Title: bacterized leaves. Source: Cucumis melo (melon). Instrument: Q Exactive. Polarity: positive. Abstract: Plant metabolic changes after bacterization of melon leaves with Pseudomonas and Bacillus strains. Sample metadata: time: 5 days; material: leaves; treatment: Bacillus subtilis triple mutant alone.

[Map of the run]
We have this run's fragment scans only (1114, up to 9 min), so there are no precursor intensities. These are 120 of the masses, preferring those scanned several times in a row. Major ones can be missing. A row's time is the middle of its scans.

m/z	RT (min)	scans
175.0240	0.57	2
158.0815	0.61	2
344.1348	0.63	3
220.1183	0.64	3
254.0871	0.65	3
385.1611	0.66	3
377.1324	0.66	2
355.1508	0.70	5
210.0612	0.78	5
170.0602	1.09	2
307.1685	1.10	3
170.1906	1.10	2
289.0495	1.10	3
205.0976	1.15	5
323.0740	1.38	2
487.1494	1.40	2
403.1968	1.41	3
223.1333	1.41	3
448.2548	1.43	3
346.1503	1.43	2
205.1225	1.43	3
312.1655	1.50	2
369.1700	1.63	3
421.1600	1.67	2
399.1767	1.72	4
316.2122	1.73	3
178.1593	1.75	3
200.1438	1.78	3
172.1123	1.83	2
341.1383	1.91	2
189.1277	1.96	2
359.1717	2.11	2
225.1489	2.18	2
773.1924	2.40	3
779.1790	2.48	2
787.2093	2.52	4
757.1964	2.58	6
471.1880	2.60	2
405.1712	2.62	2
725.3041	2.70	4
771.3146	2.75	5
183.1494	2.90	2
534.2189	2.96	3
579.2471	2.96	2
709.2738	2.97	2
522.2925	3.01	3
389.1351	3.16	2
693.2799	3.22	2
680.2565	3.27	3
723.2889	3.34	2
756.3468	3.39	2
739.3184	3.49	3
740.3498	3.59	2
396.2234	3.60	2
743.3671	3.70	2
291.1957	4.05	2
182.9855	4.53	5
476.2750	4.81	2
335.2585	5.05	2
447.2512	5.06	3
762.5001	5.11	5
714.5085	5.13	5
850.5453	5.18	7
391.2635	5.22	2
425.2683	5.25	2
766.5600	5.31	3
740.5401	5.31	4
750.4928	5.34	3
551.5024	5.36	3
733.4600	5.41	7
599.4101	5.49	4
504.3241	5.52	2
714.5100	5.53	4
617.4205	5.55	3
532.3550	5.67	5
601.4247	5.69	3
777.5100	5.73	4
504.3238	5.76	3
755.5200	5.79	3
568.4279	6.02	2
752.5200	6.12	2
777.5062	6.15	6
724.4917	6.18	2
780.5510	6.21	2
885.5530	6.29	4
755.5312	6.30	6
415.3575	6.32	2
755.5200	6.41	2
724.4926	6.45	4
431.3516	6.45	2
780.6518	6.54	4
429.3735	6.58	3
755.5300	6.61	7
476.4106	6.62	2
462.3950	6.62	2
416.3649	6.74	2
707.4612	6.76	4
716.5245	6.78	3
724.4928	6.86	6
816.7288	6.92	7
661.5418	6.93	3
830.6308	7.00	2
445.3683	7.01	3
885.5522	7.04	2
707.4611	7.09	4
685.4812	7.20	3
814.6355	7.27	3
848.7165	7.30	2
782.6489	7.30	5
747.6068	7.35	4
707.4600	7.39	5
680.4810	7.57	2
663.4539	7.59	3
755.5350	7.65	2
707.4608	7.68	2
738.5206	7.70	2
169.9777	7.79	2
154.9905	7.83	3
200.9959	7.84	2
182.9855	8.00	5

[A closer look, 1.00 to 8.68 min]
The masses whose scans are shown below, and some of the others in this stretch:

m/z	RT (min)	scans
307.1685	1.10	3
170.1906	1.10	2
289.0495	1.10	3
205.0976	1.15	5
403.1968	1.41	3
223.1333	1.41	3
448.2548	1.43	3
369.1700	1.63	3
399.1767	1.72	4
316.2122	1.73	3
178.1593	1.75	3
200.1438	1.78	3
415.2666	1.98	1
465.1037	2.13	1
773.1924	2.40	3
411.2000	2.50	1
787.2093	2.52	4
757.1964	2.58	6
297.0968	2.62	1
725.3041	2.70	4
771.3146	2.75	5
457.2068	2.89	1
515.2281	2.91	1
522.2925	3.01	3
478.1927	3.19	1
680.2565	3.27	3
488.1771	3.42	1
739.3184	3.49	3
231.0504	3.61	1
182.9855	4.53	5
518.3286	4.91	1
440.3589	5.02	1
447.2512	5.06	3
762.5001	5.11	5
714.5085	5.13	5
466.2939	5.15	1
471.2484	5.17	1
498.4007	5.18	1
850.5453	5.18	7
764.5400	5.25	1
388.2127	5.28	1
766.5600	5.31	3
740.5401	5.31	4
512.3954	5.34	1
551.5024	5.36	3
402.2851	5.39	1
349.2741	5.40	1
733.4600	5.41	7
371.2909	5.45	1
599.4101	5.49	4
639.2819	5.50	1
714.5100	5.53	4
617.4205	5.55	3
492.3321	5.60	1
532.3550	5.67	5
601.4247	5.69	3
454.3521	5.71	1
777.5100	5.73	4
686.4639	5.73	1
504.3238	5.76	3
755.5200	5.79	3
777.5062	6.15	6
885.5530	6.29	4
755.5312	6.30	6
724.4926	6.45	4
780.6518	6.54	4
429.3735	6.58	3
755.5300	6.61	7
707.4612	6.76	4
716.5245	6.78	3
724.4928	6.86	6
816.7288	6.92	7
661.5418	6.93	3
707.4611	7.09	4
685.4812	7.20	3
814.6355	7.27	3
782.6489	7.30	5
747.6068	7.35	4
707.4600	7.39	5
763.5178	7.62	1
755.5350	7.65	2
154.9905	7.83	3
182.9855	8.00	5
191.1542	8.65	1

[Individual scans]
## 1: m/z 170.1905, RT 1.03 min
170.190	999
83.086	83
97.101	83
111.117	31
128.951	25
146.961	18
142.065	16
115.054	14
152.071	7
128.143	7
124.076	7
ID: Composition C11H24N+; not identified further. (p = 1.00)

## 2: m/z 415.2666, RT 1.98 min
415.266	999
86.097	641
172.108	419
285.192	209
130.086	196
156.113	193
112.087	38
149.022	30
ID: Likely formula C18H34N6O5 ([M+H]+, ion C18H35N6O5+). (p = 0.96)

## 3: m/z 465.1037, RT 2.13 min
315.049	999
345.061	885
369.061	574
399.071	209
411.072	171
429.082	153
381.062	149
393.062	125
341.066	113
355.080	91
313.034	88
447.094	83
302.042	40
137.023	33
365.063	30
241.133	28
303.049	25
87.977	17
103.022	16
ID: Peaks explained: 369.061 C19H13O8+, 345.061 C17H13O8+, 315.049 C16H11O7+. Composition C21H21O12+; not identified further. (p = 1.00)

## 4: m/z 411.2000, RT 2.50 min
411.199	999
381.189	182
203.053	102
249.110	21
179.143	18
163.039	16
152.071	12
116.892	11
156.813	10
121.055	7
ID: Likely formula C19H32O8 ([M+Na]+, ion C19H32NaO8+). (p = 0.95)

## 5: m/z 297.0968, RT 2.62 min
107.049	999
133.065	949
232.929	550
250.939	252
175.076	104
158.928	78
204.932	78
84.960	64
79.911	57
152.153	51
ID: Tentative composition C14H17O7+. This ion alone may not settle the call. (p = 0.84)

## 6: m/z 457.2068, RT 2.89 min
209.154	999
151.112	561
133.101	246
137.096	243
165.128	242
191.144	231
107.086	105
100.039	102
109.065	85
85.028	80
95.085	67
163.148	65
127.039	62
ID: Composition C22H33O10+; not identified further. (p = 1.00)

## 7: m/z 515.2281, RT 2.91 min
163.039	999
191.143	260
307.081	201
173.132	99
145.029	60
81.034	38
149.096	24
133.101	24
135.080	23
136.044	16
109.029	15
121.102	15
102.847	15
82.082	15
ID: Assigned ions: 307.081 C15H15O7+, 191.143 C13H19O+, 173.132 C13H17+, 163.039 C9H7O3+. Tentative composition C28H35O9+. (p = 0.89)

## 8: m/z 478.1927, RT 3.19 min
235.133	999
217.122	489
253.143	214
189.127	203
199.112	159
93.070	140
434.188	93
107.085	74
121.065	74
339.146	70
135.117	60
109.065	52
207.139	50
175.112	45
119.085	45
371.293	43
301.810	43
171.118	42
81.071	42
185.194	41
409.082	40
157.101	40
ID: Tentative composition C20H32NO12+. (p = 0.73)

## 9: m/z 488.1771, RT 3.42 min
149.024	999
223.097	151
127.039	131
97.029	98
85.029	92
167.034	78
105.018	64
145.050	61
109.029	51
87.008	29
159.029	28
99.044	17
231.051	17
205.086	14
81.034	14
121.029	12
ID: Fragments: 223.097 C12H15O4+, 149.024 C8H5O3+, 127.039 C6H7O3+, 97.029 C5H5O2+. Likely formula C21H26O12 ([M+NH4]+, ion C21H30NO12+). (p = 0.98).
Structure candidates for C21H26O12 [M+NH4]+, most likely first:
CCCCOC(=O)c1ccccc1C(=O)OC1OC(COC(=O)CC(=O)O)C(O)C(O)C1O (in silico) 0.17
something else 0.83

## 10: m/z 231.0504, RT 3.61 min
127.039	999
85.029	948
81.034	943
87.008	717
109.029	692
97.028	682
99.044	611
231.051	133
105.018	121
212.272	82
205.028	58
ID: Fragments: 127.039 C6H7O3+, 87.008 C3H3O3+, 85.029 C4H5O2+, 81.034 C5H5O+. Composition C9H11O7+; not identified further. (p = 0.99)

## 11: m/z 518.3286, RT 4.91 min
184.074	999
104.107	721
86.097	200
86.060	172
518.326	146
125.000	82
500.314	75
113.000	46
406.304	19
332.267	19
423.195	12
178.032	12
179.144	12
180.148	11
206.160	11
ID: By mass alone: 104.107 C5H14NO+, 86.097 C5H12N+, 86.060 C4H8NO+. Often a marker: 104.107 (choline); isomers are possible.

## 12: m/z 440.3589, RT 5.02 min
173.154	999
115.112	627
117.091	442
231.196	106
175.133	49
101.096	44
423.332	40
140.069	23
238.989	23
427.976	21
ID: Peaks explained: 231.196 C13H27O3+, 175.133 C9H19O3+, 173.154 C10H21O2+, 117.091 C6H13O2+, 115.112 C7H15O+, 101.096 C6H13O+. Likely formula C22H46O7 ([M+NH4]+, ion C22H50NO7+). (p = 0.99).
Structure candidates for C22H46O7 [M+NH4]+, most likely first:
CCCCOCC(C)OCC(C)OCC(C)OCC(C)OCC(C)OCC(C)O 0.42
CCCCOC(C)COC(C)COC(C)COC(C)COC(C)COC(C)CO 0.18
CC(C)COC(C)COC(C)COC(C)COC(C)COC(C)COC(C)CO 0.09
something else 0.31

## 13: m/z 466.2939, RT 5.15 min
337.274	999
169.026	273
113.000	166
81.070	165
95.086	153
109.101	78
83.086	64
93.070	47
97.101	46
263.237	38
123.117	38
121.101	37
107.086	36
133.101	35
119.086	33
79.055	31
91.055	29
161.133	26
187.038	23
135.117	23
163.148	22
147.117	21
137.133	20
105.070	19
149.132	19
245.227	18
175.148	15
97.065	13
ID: Fragment formulas: 337.274 C21H37O3+, 169.026 C4H10O5P+, 113.000 CH6O4P+, 81.070 C6H9+. [M+NH4]+ of C22H41O7P; a weak lead is CCCCCC=CCC=CCCCCCCCC(=O)OCC(O)COP(=O)(O)OC or something close to it. (p = 0.52) Likely class: Glycerophospholipids.

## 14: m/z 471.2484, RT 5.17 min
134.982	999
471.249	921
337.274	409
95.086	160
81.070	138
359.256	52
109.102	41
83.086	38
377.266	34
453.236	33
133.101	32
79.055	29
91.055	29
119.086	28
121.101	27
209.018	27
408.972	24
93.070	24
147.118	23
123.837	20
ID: Elutes with scan 13, and together they fit one molecule, C22H41O7P, as [M+NH4]+ there and [M+Na]+ here. The ion is then C22H41NaO7P+.
Structure candidates for C22H41O7P [M+Na]+, most likely first:
CCCCCC=CCC=CCCCCCCCC(=O)OCC(O)COP(=O)(O)OC 0.43
CCCCCC=CCC=CCCCCCCCC(=O)OC(CO)COP(=O)(O)OC (in silico) 0.06
something else 0.51

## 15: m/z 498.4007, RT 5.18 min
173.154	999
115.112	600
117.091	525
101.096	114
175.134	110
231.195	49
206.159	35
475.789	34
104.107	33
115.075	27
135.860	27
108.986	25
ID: Likely formula C25H52O8 ([M+NH4]+, ion C25H56NO8+). (p = 0.99)

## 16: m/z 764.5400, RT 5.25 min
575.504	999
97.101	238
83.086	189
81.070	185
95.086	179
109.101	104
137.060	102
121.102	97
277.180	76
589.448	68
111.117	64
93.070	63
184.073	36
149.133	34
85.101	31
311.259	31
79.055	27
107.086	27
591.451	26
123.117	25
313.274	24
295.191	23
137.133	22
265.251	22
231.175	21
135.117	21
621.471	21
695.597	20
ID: Likely formula C40H75O10P ([M+NH4]+, ion C40H79NO10P+). (p = 0.96) Likely class: Glycerophospholipids.

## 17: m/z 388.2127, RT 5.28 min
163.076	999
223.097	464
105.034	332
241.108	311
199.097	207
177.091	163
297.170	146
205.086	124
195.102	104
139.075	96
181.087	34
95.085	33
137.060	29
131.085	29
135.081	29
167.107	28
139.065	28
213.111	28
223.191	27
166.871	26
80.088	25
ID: Fragments: 223.097 C12H15O4+, 163.076 C10H11O2+. Composition C22H30NO5+; not identified further. (p = 1.00)

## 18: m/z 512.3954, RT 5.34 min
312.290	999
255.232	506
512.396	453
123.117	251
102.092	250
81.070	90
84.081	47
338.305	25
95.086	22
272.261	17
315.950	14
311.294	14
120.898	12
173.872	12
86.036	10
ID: Assigned ions: 312.290 C19H38NO2+, 255.232 C16H31O2+, 123.117 C9H15+, 102.092 C5H12NO+. Tentative composition C29H54NO6+. (p = 0.77)

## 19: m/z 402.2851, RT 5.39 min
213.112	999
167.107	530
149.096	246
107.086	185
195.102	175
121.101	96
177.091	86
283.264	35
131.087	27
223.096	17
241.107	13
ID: Assigned product ions: 213.112 C11H17O4+, 167.107 C10H15O2+. Tentative composition C21H40NO6+. (p = 0.66)

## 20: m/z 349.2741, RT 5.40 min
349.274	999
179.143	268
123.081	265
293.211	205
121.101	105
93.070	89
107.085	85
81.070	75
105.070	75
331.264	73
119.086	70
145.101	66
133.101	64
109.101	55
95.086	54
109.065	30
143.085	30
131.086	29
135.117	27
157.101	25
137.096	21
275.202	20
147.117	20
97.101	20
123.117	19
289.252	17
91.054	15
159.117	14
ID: Likely formula C22H36O3 ([M+H]+, ion C22H37O3+). (p = 0.72).
Structure candidates for C22H36O3 [M+H]+, most likely first:
12,15-Epoxy-13,14-dimethyleicosa-10,12,14-trienoic acid, CCCCCc1oc(C=CCCCCCCCCC(=O)O)c(C)c1C 0.20
CC1(C)CCCC(C)(C)C23OOC12C12OC31C(C)(C)CCCC2(C)C 0.05
something else 0.75

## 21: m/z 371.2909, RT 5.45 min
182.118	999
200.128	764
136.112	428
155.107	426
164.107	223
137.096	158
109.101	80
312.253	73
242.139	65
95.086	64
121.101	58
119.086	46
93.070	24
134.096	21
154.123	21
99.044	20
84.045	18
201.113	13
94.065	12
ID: Likely formula C20H35NO4 ([M+NH4]+, ion C20H39N2O4+). (p = 0.98)

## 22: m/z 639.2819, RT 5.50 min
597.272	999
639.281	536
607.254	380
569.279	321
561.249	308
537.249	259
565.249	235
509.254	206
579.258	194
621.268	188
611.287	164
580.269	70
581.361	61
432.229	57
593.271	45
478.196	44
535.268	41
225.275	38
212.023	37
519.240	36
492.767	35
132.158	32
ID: Assigned product ions: 607.254 C35H35N4O6+, 597.272 C34H37N4O6+. Composition C36H39N4O7+; not identified further. (p = 0.94)

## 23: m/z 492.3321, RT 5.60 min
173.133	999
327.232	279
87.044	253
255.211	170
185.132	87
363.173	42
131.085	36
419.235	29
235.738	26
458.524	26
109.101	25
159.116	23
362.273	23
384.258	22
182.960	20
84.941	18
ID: Likely formula C28H42O6 ([M+NH4]+, ion C28H46NO6+). (p = 0.97).
Structure candidates for C28H42O6 [M+NH4]+, most likely first:
CC(=O)OCCOCCOCCOC(=O)C1(C)CCCC2(C)c3ccc(C(C)C)cc3CCC12 (in silico) 0.23
something else 0.77

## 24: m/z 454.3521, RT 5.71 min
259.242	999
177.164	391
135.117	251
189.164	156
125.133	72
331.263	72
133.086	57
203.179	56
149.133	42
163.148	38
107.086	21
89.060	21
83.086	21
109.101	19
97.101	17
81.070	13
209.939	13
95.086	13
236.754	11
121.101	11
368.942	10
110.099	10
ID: Likely formula C26H44O5 ([M+NH4]+, ion C26H48NO5+). (p = 0.96).
Structure candidates for C26H44O5 [M+NH4]+, most likely first:
CC(C)C1=CC2CCC3C(C)(C(=O)OCCOCCOCCO)CCCC3(C)C2CC1 (in silico) 0.12
something else 0.88

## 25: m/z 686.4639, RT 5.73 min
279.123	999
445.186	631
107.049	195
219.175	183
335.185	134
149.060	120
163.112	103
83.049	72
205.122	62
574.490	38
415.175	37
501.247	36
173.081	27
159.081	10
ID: Fragments: 445.186 C24H29O8+, 279.123 C15H19O5+, 107.049 C7H7O+. Likely formula C40H60O8 ([M+NH4]+, ion C40H64NO8+). (p = 0.96).
Structure candidates for C40H60O8 [M+NH4]+, most likely first:
CC(C)(C)c1cc(CCC(=O)OCC2(COC(=O)CCc3cc(C(C)(C)C)c(O)c(C(C)(C)C)c3)COCOC2)cc(C(C)(C)C)c1O (in silico) 0.19
CC(COC=O)(COC(=O)CCc1cc(C(C)(C)C)c(O)c(C(C)(C)C)c1)COC(=O)CCc1cc(C(C)(C)C)c(O)c(C(C)(C)C)c1 0.05
something else 0.76

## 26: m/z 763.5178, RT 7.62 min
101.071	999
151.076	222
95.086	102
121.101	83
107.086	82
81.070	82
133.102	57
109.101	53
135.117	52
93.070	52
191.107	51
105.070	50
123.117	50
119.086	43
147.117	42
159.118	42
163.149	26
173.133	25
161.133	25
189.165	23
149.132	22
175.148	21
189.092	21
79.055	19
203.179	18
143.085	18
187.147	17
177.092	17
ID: By mass alone: 121.101 C9H13+, 107.086 C8H11+, 101.071 C4H9N2O+, 95.086 C7H11+, 81.070 C6H9+.

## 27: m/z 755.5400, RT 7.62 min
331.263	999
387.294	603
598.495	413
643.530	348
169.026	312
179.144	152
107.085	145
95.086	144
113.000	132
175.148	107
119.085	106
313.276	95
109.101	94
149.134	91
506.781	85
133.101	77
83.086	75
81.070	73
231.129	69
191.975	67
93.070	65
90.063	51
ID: By mass alone: 133.101 C10H13+, 119.085 C9H11+, 109.101 C8H13+, 107.085 C8H11+, 95.086 C7H11+.

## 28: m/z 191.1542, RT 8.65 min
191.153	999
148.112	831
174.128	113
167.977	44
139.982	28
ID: Tentative composition C12H19N2+. (p = 0.62)

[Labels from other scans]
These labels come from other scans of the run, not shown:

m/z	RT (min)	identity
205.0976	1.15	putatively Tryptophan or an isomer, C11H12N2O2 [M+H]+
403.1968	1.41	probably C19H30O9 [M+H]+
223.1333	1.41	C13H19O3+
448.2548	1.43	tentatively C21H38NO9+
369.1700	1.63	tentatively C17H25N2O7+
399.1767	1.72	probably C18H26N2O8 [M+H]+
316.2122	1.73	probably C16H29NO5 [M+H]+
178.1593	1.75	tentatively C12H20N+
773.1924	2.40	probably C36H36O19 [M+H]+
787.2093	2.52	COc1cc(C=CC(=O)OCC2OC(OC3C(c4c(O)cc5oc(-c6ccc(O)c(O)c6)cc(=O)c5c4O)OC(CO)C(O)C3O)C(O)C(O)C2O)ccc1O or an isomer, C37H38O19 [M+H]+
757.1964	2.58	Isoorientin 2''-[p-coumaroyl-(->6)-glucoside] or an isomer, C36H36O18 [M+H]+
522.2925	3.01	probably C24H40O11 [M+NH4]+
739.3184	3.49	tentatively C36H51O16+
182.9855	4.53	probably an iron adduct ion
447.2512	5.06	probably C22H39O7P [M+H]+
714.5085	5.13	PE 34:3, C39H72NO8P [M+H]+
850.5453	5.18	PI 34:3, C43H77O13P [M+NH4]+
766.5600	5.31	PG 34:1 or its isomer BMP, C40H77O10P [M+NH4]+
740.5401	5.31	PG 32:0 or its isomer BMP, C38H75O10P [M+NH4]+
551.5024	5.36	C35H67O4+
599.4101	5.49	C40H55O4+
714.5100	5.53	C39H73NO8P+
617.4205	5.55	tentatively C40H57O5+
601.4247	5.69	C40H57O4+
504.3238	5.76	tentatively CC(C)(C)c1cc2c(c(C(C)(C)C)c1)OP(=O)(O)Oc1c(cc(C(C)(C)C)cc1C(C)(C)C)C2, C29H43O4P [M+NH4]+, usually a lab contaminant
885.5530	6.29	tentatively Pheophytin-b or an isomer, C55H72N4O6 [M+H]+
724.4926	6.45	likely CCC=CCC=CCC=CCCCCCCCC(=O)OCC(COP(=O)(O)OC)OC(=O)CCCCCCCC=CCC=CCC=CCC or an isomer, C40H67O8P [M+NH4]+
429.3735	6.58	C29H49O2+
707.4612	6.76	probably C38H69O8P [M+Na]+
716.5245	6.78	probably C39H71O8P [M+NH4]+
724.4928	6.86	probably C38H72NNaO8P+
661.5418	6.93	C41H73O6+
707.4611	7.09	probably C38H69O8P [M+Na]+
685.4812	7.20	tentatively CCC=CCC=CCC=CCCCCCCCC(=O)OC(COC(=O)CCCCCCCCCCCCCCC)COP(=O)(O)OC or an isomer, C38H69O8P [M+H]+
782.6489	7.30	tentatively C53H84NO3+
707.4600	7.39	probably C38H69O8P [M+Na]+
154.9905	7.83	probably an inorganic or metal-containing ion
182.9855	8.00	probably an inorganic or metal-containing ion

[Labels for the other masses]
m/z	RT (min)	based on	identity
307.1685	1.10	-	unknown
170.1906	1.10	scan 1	C11H24N+
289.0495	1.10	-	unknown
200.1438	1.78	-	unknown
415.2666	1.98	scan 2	probably C18H34N6O5 [M+H]+
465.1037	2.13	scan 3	C21H21O12+
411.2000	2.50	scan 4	probably C19H32O8 [M+Na]+
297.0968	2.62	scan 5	tentatively C14H17O7+
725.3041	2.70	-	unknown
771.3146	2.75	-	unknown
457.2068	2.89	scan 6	C22H33O10+
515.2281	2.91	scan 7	tentatively C28H35O9+
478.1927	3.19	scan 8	tentatively C20H32NO12+
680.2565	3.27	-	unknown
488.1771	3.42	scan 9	probably C21H26O12 [M+NH4]+
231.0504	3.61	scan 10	C9H11O7+
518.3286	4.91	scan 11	unknown
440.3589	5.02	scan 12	probably C22H46O7 [M+NH4]+
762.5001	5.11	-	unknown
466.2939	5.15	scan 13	tentatively CCCCCC=CCC=CCCCCCCCC(=O)OCC(O)COP(=O)(O)OC or an isomer, C22H41O7P [M+NH4]+
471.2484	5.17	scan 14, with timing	probably [M+Na]+ of the molecule that gives 466.2939 (tentatively CCCCCC=CCC=CCCCCCCCC(=O)OCC(O)COP(=O)(O)OC or an isomer)
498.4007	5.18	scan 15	probably C25H52O8 [M+NH4]+
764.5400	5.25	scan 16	probably C40H75O10P [M+NH4]+
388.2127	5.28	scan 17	C22H30NO5+
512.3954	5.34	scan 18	tentatively C29H54NO6+
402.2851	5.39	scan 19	tentatively C21H40NO6+
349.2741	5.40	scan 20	probably C22H36O3 [M+H]+
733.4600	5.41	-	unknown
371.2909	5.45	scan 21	probably C20H35NO4 [M+NH4]+
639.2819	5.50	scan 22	C36H39N4O7+
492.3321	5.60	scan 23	probably C28H42O6 [M+NH4]+
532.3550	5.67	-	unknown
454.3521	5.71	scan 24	probably C26H44O5 [M+NH4]+
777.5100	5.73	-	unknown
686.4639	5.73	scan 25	probably C40H60O8 [M+NH4]+
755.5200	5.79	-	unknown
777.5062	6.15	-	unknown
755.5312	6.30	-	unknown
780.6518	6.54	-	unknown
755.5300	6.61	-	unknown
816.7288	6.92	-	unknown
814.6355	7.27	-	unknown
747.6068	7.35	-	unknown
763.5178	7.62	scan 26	unknown
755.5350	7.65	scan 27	unknown
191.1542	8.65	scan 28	tentatively C12H19N2+

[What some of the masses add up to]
- At 5.15 min, 2 masses probably come from one molecule, tentatively CCCCCC=CCC=CCCCCCCCC(=O)OCC(O)COP(=O)(O)OC or an isomer (C22H41O7P): 466.2939 [M+NH4]+ and 471.2484 [M+Na]+.